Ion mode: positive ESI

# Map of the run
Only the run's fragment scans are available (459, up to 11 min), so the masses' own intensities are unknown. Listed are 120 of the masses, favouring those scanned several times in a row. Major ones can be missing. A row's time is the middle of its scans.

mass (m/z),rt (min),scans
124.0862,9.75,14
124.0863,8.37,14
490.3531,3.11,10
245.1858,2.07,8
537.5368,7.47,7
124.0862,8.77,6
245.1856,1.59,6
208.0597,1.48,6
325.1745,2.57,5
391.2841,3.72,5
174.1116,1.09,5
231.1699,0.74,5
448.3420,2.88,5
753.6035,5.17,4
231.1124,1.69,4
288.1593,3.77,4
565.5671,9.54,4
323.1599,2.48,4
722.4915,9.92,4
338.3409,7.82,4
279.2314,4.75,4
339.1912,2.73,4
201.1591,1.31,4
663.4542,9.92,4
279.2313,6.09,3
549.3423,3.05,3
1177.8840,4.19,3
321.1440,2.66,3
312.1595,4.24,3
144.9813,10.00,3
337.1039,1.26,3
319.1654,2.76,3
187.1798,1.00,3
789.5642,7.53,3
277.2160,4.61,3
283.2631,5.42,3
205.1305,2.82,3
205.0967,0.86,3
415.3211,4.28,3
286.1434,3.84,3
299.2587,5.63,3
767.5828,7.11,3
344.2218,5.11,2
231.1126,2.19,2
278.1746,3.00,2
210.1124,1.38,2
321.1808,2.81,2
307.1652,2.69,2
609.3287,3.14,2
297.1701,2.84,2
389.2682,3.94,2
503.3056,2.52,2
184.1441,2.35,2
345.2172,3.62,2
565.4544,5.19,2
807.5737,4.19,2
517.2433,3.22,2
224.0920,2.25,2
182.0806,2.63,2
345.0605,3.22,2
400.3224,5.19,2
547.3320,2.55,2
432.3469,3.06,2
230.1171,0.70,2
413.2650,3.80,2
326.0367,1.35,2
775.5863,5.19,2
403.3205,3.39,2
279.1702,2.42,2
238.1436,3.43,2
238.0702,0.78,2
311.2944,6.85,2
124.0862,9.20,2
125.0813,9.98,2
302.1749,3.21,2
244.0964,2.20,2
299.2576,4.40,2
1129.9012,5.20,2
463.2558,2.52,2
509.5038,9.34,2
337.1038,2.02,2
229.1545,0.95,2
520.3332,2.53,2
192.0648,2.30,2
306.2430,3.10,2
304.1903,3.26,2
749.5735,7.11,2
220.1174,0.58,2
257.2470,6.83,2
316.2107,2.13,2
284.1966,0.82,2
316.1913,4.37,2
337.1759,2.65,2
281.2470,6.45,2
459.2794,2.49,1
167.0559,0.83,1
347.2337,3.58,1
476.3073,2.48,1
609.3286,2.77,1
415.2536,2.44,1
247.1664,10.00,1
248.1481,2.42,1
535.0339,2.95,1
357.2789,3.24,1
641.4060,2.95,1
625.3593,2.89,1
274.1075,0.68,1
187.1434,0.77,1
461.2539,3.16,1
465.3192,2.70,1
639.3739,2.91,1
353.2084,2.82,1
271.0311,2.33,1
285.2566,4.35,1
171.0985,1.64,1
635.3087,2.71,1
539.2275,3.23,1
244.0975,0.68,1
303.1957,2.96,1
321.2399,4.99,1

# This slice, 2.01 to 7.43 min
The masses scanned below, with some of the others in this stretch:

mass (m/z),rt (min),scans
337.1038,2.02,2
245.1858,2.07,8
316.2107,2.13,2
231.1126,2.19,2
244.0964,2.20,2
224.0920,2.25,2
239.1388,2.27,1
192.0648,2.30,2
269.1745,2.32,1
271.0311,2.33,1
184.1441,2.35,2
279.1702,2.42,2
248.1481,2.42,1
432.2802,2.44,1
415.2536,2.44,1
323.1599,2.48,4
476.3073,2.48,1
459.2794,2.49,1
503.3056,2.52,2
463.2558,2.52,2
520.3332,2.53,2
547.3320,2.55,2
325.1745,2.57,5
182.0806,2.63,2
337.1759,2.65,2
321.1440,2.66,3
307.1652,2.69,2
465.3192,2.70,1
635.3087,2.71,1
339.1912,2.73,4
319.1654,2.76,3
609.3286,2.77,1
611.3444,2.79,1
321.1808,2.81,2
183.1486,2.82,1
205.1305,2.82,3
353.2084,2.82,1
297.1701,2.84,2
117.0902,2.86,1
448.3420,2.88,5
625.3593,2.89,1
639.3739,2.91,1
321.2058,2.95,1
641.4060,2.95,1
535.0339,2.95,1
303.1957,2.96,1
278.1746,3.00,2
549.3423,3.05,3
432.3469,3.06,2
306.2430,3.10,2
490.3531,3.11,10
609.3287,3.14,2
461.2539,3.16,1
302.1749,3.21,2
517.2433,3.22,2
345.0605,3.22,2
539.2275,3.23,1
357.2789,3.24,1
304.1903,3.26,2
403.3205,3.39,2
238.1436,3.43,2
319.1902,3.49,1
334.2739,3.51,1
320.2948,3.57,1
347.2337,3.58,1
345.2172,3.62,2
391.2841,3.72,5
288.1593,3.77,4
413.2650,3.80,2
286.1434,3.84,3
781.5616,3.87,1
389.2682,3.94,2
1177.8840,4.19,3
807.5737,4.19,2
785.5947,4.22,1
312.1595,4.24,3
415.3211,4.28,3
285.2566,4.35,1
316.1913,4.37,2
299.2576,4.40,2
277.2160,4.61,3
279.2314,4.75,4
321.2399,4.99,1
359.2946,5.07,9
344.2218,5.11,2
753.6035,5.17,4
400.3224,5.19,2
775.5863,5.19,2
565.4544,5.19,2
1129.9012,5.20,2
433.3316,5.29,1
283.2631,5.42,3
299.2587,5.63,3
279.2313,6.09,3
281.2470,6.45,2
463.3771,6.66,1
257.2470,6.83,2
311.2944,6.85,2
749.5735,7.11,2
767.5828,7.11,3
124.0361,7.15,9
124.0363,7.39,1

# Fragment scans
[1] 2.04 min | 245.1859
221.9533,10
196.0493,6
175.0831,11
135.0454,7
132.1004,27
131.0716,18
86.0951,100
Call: Ion formula C12H25N2O3+; adduct and structure open. A better scan would help confirm this.

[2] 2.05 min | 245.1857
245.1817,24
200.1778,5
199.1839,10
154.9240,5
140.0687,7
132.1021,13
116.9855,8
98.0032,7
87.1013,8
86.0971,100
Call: Ion C12H25N2O3+, likely [M+H]+ of C12H24N2O3; structure open. A better scan would help confirm this. (p = 0.85)

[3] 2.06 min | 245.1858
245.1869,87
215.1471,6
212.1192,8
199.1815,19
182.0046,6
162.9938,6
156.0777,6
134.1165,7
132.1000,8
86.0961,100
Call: Ion C12H25N2O3+, likely [M+H]+ of C12H24N2O3; structure open. A better scan would help confirm this. (p = 0.85)

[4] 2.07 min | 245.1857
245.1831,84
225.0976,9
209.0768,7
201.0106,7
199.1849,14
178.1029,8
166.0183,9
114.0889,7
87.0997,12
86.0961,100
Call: Fragments with one fitting formula: 86.0961 C5H12N+. Commonly read as 86.0961 (leucine or isoleucine immonium), though other structures fit. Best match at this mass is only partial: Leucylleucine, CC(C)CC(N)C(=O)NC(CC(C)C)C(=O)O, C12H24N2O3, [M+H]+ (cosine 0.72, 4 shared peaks).

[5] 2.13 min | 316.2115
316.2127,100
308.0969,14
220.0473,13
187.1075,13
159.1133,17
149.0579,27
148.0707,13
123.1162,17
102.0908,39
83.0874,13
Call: Ion formula C16H30NO5+; adduct and structure open. A better scan would help confirm this. Much of the strong signal is not assigned to this ion.

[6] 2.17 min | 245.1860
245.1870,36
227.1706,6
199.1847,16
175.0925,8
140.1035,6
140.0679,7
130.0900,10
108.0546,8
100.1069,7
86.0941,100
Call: Ion formula C12H25N2O3+; adduct and structure open. Much of the strong signal is not assigned to this ion.

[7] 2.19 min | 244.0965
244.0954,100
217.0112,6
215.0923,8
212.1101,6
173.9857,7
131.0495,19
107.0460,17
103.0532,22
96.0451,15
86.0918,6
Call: Best ion formula, uncertain: C14H14NO3+.

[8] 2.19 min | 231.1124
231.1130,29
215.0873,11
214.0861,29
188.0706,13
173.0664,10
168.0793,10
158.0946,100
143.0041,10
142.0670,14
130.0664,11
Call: Neutral losses: NH3 to 214.0861. Ion formula C13H15N2O2+; adduct and structure open. A better scan would help confirm this. Much of the strong signal is not assigned to this ion.

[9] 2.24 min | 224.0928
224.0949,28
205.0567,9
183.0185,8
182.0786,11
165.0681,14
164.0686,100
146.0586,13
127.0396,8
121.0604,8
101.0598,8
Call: Ion formula C11H14NO4+; adduct and structure open. A better scan would help confirm this. Much of the strong signal is not assigned to this ion.

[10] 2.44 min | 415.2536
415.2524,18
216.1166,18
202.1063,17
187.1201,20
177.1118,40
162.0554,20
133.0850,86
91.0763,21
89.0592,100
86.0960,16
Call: Fragments with one fitting formula: 91.0763 C4H11O2+, 89.0592 C4H9O2+, 86.0960 C5H12N+. Commonly read as 89.0592 (polyethylene glycol unit), 86.0960 (leucine or isoleucine immonium), though other structures fit.

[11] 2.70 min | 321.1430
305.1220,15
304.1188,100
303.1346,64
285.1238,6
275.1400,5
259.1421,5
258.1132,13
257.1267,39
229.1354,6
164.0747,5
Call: Ion formula C16H21N2O5+; adduct and structure open. (p = 1.00)

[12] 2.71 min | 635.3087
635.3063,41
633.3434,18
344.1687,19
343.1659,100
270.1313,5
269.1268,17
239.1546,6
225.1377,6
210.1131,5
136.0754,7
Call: Best ion formula, uncertain: C34H43N4O8+. The call may need more than this one scan. (p = 0.61)

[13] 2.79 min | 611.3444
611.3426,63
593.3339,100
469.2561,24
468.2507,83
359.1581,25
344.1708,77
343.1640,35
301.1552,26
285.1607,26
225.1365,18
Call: Ion C33H47N4O7+, likely [M+H]+ of C33H46N4O7; structure open. (p = 0.94).
Structure candidates for C33H46N4O7 [M+H]+, most likely first: CCC1C(C=C2NC(Cc3[nH]c(CC4NC(=O)C(C(C)O)=C4C)c(C)c3CCC(=O)O)=C(CCC(=O)O)C2C)NC(=O)C1C 6%; CC=C1C(O)NC(Cc2[nH]c(C=c3[nH]c(=C(O)C4NC(=O)C(C)C4CC)c(C)c3CCC(=O)O)c(CCC(=O)O)c2C)C1C 6%; none of these 88%

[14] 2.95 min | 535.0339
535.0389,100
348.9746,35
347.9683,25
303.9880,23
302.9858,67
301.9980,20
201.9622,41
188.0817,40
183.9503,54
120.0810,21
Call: Fragments with one fitting formula: 120.0810 C8H10N+. Commonly read as 120.0810 (phenylalanine immonium), though other structures fit.

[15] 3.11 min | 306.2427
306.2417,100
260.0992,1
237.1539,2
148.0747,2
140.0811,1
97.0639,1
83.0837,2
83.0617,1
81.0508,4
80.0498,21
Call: Ion formula C19H32NO2+; adduct and structure open. (p = 0.94)

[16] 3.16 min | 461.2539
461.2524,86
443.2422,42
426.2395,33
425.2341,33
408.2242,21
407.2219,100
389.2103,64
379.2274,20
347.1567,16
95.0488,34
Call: Neutral losses: H2O to 443.2422, 2 H2O to 425.2341, 3 H2O to 407.2219. Ion C26H37O7+, likely [M+H]+ of C26H36O7; structure open. (p = 0.89)

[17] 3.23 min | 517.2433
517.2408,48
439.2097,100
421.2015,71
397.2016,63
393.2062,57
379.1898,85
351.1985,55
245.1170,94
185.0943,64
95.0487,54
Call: Ion C28H37O9+, likely [M+H]+ of C28H36O9; structure open. (p = 0.93)

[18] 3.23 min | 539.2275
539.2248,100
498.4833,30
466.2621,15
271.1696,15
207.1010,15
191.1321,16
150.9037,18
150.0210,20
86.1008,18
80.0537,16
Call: Appears at about the same time as scan 17, and together they fit one molecule, C28H36O9, as [M+H]+ there and [M+Na]+ here. The ion is then C28H36NaO9+.

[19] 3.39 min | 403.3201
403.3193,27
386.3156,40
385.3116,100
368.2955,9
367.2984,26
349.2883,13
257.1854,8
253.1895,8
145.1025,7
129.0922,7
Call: Ion formula C26H43O3+; adduct and structure open. (p = 1.00)

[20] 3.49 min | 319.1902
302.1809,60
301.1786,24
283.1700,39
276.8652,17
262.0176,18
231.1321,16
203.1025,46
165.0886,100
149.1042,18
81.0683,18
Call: Neutral losses: H2O to 301.1786, 2 H2O to 283.1700. Best ion formula, uncertain: C19H27O4+. Much of the strong signal is not assigned to this ion.

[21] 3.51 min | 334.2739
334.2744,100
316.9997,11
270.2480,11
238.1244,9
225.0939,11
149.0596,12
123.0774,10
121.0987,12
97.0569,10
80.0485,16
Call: Best ion formula, uncertain: C21H36NO2+.

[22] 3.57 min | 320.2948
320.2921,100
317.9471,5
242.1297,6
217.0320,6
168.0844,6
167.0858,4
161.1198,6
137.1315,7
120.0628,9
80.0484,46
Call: Best ion formula, uncertain: C21H38NO+. (p = 0.71)

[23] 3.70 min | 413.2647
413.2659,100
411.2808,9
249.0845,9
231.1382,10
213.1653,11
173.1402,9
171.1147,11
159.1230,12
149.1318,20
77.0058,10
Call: Ion formula C24H38NaO4+; adduct and structure open. Another ion of the same compound would help confirm this.

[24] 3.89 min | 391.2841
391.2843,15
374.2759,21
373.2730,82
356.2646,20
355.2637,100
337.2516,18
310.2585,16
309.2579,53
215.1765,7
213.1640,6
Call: C24H38O4, seen as [M+H]+. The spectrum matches 12-Ketolithocholic acid, CC(CCC(=O)O)C1CCC2C3CCC4CC(O)CCC4(C)C3CC(=O)C12C (MSI level 2).

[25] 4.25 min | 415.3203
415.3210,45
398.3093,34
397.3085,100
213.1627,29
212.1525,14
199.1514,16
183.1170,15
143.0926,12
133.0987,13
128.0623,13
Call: Ion formula C27H43O3+; adduct and structure open. (p = 0.98).
Structure candidates, most likely first: delta7-Dafachronic acid, CC(CCCC(C)C1CCC2C3=CCC4CC(=O)CCC4(C)C3CCC21C)C(=O)O as [M+H]+ 7%; CC(CCCC(C)C1CCC2C3CC=C4CC(O)CCC4(C)C3CCC12CO)C(=O)O as [M+H-H2O]+ (in silico) 4%; none of these 89%

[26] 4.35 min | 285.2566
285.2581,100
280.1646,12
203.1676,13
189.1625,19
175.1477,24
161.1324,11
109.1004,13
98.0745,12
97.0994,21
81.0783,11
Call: Best ion formula, uncertain: C21H33+. A better scan would help confirm this.

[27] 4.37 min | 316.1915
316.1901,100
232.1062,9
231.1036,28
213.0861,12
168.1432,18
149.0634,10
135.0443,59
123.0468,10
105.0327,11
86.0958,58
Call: [M+H]+ of C19H25NO3; a weak lead is piperettine, O=C(CCCCC=Cc1ccc2c(c1)OCO2)N1CCCCC1 or something close to it. (p = 0.58). Class: Benzodioxoles.
Structure candidates for C19H25NO3 [M+H]+, most likely first: piperettine, O=C(CCCCC=Cc1ccc2c(c1)OCO2)N1CCCCC1 36%; none of these 64%

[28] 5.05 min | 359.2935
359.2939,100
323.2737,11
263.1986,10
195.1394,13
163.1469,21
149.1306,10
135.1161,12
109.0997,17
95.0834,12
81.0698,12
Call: Ion formula C24H39O2+; adduct and structure open. (p = 1.00)

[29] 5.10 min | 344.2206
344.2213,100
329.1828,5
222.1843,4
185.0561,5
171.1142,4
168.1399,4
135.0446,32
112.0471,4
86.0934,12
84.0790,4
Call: [M+H]+ of C21H29NO3; a weak lead is Piperolein B, O=C(CCCCCCC=Cc1ccc2c(c1)OCO2)N1CCCCC1 or something close to it.

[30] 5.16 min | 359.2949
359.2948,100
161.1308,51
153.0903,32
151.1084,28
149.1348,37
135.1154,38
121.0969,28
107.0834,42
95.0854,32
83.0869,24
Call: Ion formula C24H39O2+; adduct and structure open. A better scan would help confirm this.

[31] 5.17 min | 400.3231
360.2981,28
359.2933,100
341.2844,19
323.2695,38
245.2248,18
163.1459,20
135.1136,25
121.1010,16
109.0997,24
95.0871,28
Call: Best ion formula, uncertain: C26H42NO2+. A better scan would help confirm this.

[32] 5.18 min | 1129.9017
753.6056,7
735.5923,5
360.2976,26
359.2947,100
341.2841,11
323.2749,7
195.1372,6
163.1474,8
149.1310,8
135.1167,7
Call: Fragments with one fitting formula: 163.1474 C12H19+, 135.1167 C10H15+.

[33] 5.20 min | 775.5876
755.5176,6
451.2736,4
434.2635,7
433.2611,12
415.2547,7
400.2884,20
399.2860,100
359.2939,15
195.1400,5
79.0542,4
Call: Ion formula C48H80NaO6+; adduct and structure open. A better scan would help confirm this. (p = 0.94)

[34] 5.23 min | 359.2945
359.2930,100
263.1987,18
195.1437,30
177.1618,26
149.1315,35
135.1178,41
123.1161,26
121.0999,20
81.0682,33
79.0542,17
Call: Ion formula C24H39O2+; adduct and structure open. A better scan would help confirm this.

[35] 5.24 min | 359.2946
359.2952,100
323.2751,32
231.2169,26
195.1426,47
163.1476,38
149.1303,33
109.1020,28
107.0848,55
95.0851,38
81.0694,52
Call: Ion formula C24H39O2+; adduct and structure open. Much of the strong signal is not assigned to this ion.

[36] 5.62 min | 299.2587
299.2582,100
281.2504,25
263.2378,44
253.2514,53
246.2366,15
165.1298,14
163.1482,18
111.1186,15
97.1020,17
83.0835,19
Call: Neutral losses: 2 H2O to 263.2378, CH2O2 to 253.2514. Ion formula C18H35O3+; adduct and structure open.

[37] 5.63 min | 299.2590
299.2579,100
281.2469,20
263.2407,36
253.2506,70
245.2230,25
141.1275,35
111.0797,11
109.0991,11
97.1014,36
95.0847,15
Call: Neutral losses: H2O to 281.2469. Ion C18H35O3+, likely [M+H]+ of C18H34O3; structure open. (p = 0.83).
Structure candidates for C18H34O3 [M+H]+, most likely first: 10-Oxooctadecanoic acid, CCCCCCCCC(=O)CCCCCCCCC(=O)O 25%; FA 18:1+1O, CCCCCCCCC1OC1CCCCCCCC(=O)O 5%; none of these 70%

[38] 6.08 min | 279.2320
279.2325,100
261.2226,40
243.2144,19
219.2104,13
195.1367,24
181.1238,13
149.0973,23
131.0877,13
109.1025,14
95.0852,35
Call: Neutral losses: C2H4O2 to 219.2104. Ion formula C18H31O2+; adduct and structure open. A better scan would help confirm this.

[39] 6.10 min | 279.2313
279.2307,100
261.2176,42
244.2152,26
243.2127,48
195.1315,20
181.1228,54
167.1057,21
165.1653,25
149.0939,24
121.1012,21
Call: Ion formula C18H31O2+; adduct and structure open.

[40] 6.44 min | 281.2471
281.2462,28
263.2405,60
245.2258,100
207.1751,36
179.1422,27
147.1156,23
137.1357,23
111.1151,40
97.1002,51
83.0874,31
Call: Neutral losses: 2 H2O to 245.2258. Ion formula C18H33O2+; adduct and structure open.

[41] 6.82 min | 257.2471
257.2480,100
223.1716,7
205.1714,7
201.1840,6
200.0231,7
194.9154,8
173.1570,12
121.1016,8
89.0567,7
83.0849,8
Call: Neutral losses: C4H8 to 201.1840. Ion C16H33O2+, likely [M+H]+ of C16H32O2; structure open.

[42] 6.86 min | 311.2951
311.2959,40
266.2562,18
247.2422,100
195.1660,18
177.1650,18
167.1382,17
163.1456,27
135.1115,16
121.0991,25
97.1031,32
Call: Ion C20H39O2+, likely [M+H]+ of C20H38O2; structure open. Much of the strong signal is not assigned to this ion.

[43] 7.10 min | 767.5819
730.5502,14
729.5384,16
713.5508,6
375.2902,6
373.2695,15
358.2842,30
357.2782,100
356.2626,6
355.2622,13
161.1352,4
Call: Ion C48H79O7+, likely [M+H]+ of C48H78O7; structure open. (p = 0.74).
Structure candidates for C48H78O7 [M+H]+, most likely first: CC(CCC(=O)OC1CCC2(C)C(CCC3C2CC(O)C2(C)C(C(C)CCC(=O)O)CCC32)C1)C1CCC2C3CCC4CC(O)CCC4(C)C3CC(O)C12C 11%; CC(CCC(=O)OC1CCC2(C)C(C1)CC(O)C1C2CCC2(C)C(C(C)CCC(=O)O)CCC12)C1CCC2C3C(O)CC4CC(O)CCC4(C)C3CCC12C 5%; none of these 84%

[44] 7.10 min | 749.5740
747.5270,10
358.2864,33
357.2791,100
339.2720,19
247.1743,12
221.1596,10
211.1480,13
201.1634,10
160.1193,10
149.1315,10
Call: Appears at about the same time as scan 43, and together they fit one molecule, C48H78O7, as [M+H]+ there and [M+H-H2O]+ here. That would make the ion C48H77O6+.

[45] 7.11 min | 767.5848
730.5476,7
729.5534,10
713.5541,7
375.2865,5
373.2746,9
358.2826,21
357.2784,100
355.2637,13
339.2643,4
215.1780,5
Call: Ion C48H79O7+, likely [M+H]+ of C48H78O7; structure open. (p = 0.86).
Structure candidates for C48H78O7 [M+H]+, most likely first: CC(CCC(=O)OC1CCC2(C)C(C1)CC(O)C1C2CCC2(C)C(C(C)CCC(=O)O)CCC12)C1CCC2C3C(O)CC4CC(O)CCC4(C)C3CCC12C 12%; CC(CCC(=O)OC1CCC2(C)C(CCC3C2CC(O)C2(C)C(C(C)CCC(=O)O)CCC32)C1)C1CCC2C3CCC4CC(O)CCC4(C)C3CC(O)C12C 8%; CC(CCC(=O)O)C1CCC2C3C(O)CC4CC(OC(=O)CCC(C)C5CCC6C7CCC8CC(O)CCC8(C)C7CC(O)C56C)CCC4(C)C3CCC12C 3%; CC(CCC(=O)OC1CCC2(C)C(C1)CC(O)C1C2CCC2(C)C(C(C)CCC(=O)O)CCC12)C1CCC2C3CC(O)C4CC(O)CCC4(C)C3CCC12C 3%; CC(CCC(=O)OC1CC2CC(O)CCC2(C)C2CCC3(C)C(C(C)CCC(=O)O)CCC3C12)C1CCC2C3C(O)CC4CC(O)CCC4(C)C3CCC12C 3%; none of these 71%

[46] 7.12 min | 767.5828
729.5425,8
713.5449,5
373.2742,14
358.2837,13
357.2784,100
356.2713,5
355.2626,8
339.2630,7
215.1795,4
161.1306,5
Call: Ion C48H79O7+, likely [M+H]+ of C48H78O7; structure open. (p = 0.73).
Structure candidates for C48H78O7 [M+H]+, most likely first: CC(CCC(=O)OC1CCC2(C)C(CCC3C2CC(O)C2(C)C(C(C)CCC(=O)O)CCC32)C1)C1CCC2C3CCC4CC(O)CCC4(C)C3CC(O)C12C 11%; CC(CCC(=O)OC1CCC2(C)C(C1)CC(O)C1C2CCC2(C)C(C(C)CCC(=O)O)CCC12)C1CCC2C3C(O)CC4CC(O)CCC4(C)C3CCC12C 5%; none of these 84%

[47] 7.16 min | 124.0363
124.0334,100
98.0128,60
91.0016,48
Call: Best ion formula, uncertain: C4H7NNaO2+. A better scan would help confirm this.

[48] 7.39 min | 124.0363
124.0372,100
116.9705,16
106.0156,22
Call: Best ion formula, uncertain: C4H7NNaO2+. A better scan would help confirm this.

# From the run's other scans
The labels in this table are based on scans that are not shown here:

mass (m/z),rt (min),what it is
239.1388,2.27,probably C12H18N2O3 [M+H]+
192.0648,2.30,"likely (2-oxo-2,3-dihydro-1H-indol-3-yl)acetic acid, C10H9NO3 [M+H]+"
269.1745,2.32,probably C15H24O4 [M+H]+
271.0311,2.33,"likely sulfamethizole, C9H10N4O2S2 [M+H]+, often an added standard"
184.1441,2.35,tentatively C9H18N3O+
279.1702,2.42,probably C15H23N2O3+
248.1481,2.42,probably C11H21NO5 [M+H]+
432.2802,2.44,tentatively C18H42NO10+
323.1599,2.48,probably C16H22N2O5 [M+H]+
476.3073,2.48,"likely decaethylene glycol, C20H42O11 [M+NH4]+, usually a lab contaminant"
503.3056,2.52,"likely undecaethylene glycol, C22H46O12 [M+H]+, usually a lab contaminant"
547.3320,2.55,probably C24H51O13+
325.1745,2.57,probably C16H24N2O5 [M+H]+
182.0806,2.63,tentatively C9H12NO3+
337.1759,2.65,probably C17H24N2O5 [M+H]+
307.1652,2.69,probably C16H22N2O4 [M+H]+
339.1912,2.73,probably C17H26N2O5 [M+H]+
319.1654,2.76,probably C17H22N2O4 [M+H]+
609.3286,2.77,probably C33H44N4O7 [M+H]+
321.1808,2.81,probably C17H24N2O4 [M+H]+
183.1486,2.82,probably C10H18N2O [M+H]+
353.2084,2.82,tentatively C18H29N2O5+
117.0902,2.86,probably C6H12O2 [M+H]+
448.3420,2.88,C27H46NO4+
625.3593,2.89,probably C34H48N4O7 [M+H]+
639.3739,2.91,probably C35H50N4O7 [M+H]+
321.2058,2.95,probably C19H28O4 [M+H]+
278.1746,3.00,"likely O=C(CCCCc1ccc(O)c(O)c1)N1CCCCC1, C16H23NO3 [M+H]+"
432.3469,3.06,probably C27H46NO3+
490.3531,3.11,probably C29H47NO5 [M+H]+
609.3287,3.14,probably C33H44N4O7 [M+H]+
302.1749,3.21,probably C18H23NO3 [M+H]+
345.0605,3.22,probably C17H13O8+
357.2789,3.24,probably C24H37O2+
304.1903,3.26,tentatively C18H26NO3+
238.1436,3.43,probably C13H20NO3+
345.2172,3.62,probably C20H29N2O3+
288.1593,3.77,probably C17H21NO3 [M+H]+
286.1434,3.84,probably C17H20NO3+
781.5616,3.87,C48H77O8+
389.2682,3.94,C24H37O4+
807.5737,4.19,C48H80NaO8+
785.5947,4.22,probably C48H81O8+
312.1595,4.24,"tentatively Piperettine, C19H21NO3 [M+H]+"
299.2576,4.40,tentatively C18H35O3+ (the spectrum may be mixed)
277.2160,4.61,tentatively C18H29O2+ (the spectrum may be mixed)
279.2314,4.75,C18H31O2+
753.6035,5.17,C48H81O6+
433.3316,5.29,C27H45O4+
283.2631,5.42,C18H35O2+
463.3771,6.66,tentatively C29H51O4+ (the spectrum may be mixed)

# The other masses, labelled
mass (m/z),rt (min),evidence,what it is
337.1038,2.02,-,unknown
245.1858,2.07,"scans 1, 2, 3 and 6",probably C12H24N2O3 [M+H]+
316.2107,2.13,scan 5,probably C16H30NO5+ (the spectrum may be mixed)
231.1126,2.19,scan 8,probably C13H15N2O2+ (the spectrum may be mixed)
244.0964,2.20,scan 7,tentatively C14H14NO3+
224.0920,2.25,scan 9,probably C11H14NO4+ (the spectrum may be mixed)
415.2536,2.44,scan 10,unknown
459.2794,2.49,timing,"probably [M+H]+ of the molecule that gives 476.3073 (likely decaethylene glycol), usually a lab contaminant"
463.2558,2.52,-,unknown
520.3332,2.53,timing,"probably [M+NH4]+ of the molecule that gives 503.3056 (likely undecaethylene glycol), usually a lab contaminant"
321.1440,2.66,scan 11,C16H21N2O5+
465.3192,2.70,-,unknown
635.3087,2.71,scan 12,tentatively C34H43N4O8+
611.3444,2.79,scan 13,probably C33H46N4O7 [M+H]+
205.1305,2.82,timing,probably [M+Na]+ of the molecule that gives 183.1486 (C10H18N2O)
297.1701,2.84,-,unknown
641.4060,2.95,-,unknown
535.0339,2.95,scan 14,unknown
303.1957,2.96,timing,probably [M+H-H2O]+ of the molecule that gives 321.2058 (C19H28O4)
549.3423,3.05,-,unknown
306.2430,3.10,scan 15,C19H32NO2+
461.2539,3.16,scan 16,probably C26H36O7 [M+H]+
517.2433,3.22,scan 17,probably C28H36O9 [M+H]+
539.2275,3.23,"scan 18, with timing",probably [M+Na]+ of the molecule that gives 517.2433 (C28H36O9)
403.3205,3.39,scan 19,C26H43O3+
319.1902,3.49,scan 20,tentatively C19H27O4+ (the spectrum may be mixed)
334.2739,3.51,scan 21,tentatively C21H36NO2+
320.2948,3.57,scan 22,tentatively C21H38NO+
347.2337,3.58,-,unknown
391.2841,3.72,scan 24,"putatively 12-Ketolithocholic acid, C24H38O4 [M+H]+"
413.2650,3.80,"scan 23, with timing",probably [M+Na]+ of the molecule that gives 391.2841 (putatively 12-Ketolithocholic acid)
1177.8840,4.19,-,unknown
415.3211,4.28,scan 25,C27H43O3+
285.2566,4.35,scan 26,tentatively C21H33+
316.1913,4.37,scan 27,"tentatively piperettine or an isomer, C19H25NO3 [M+H]+"
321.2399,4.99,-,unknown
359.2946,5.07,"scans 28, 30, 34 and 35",C24H39O2+
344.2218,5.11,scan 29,"tentatively Piperolein B or an isomer, C21H29NO3 [M+H]+"
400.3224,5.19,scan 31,tentatively C26H42NO2+
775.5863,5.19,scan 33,probably C48H80NaO6+
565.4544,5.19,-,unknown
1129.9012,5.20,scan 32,unknown
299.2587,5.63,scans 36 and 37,probably C18H34O3 [M+H]+
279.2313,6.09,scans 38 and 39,probably C18H31O2+
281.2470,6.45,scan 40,probably C18H33O2+
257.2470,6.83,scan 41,probably C16H32O2 [M+H]+
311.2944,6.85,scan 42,probably C20H38O2 [M+H]+ (the spectrum may be mixed)
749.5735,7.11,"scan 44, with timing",probably [M+H-H2O]+ of the molecule that gives 767.5828 (C48H78O7)
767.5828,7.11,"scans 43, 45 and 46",probably C48H78O7 [M+H]+
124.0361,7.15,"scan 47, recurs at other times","tentatively C4H7NNaO2+ (perhaps background, or a peak's tail)"
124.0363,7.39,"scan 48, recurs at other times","tentatively C4H7NNaO2+ (perhaps background, or a peak's tail)"

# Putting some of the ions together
- At 2.48 min, 2 masses probably come from one molecule, likely decaethylene glycol (C20H42O11), usually a lab contaminant: 476.3073 [M+NH4]+ and 459.2794 [M+H]+.
- At 2.52 min, 2 masses probably come from one molecule, likely undecaethylene glycol (C22H46O12), usually a lab contaminant: 503.3056 [M+H]+ and 520.3332 [M+NH4]+.
- At 2.82 min, 2 masses probably come from one molecule, C10H18N2O: 183.1486 [M+H]+ and 205.1305 [M+Na]+.
- At 2.95 min, 2 masses probably come from one molecule, C19H28O4: 321.2058 [M+H]+ and 303.1957 [M+H-H2O]+.
- At 3.22 min, 2 masses probably come from one molecule, C28H36O9: 517.2433 [M+H]+ and 539.2275 [M+Na]+.
- At 3.72 min, 2 masses probably come from one molecule, putatively 12-Ketolithocholic acid (C24H38O4): 391.2841 [M+H]+ and 413.2650 [M+Na]+.
- At 7.11 min, 2 masses probably come from one molecule, C48H78O7: 767.5828 [M+H]+ and 749.5735 [M+H-H2O]+.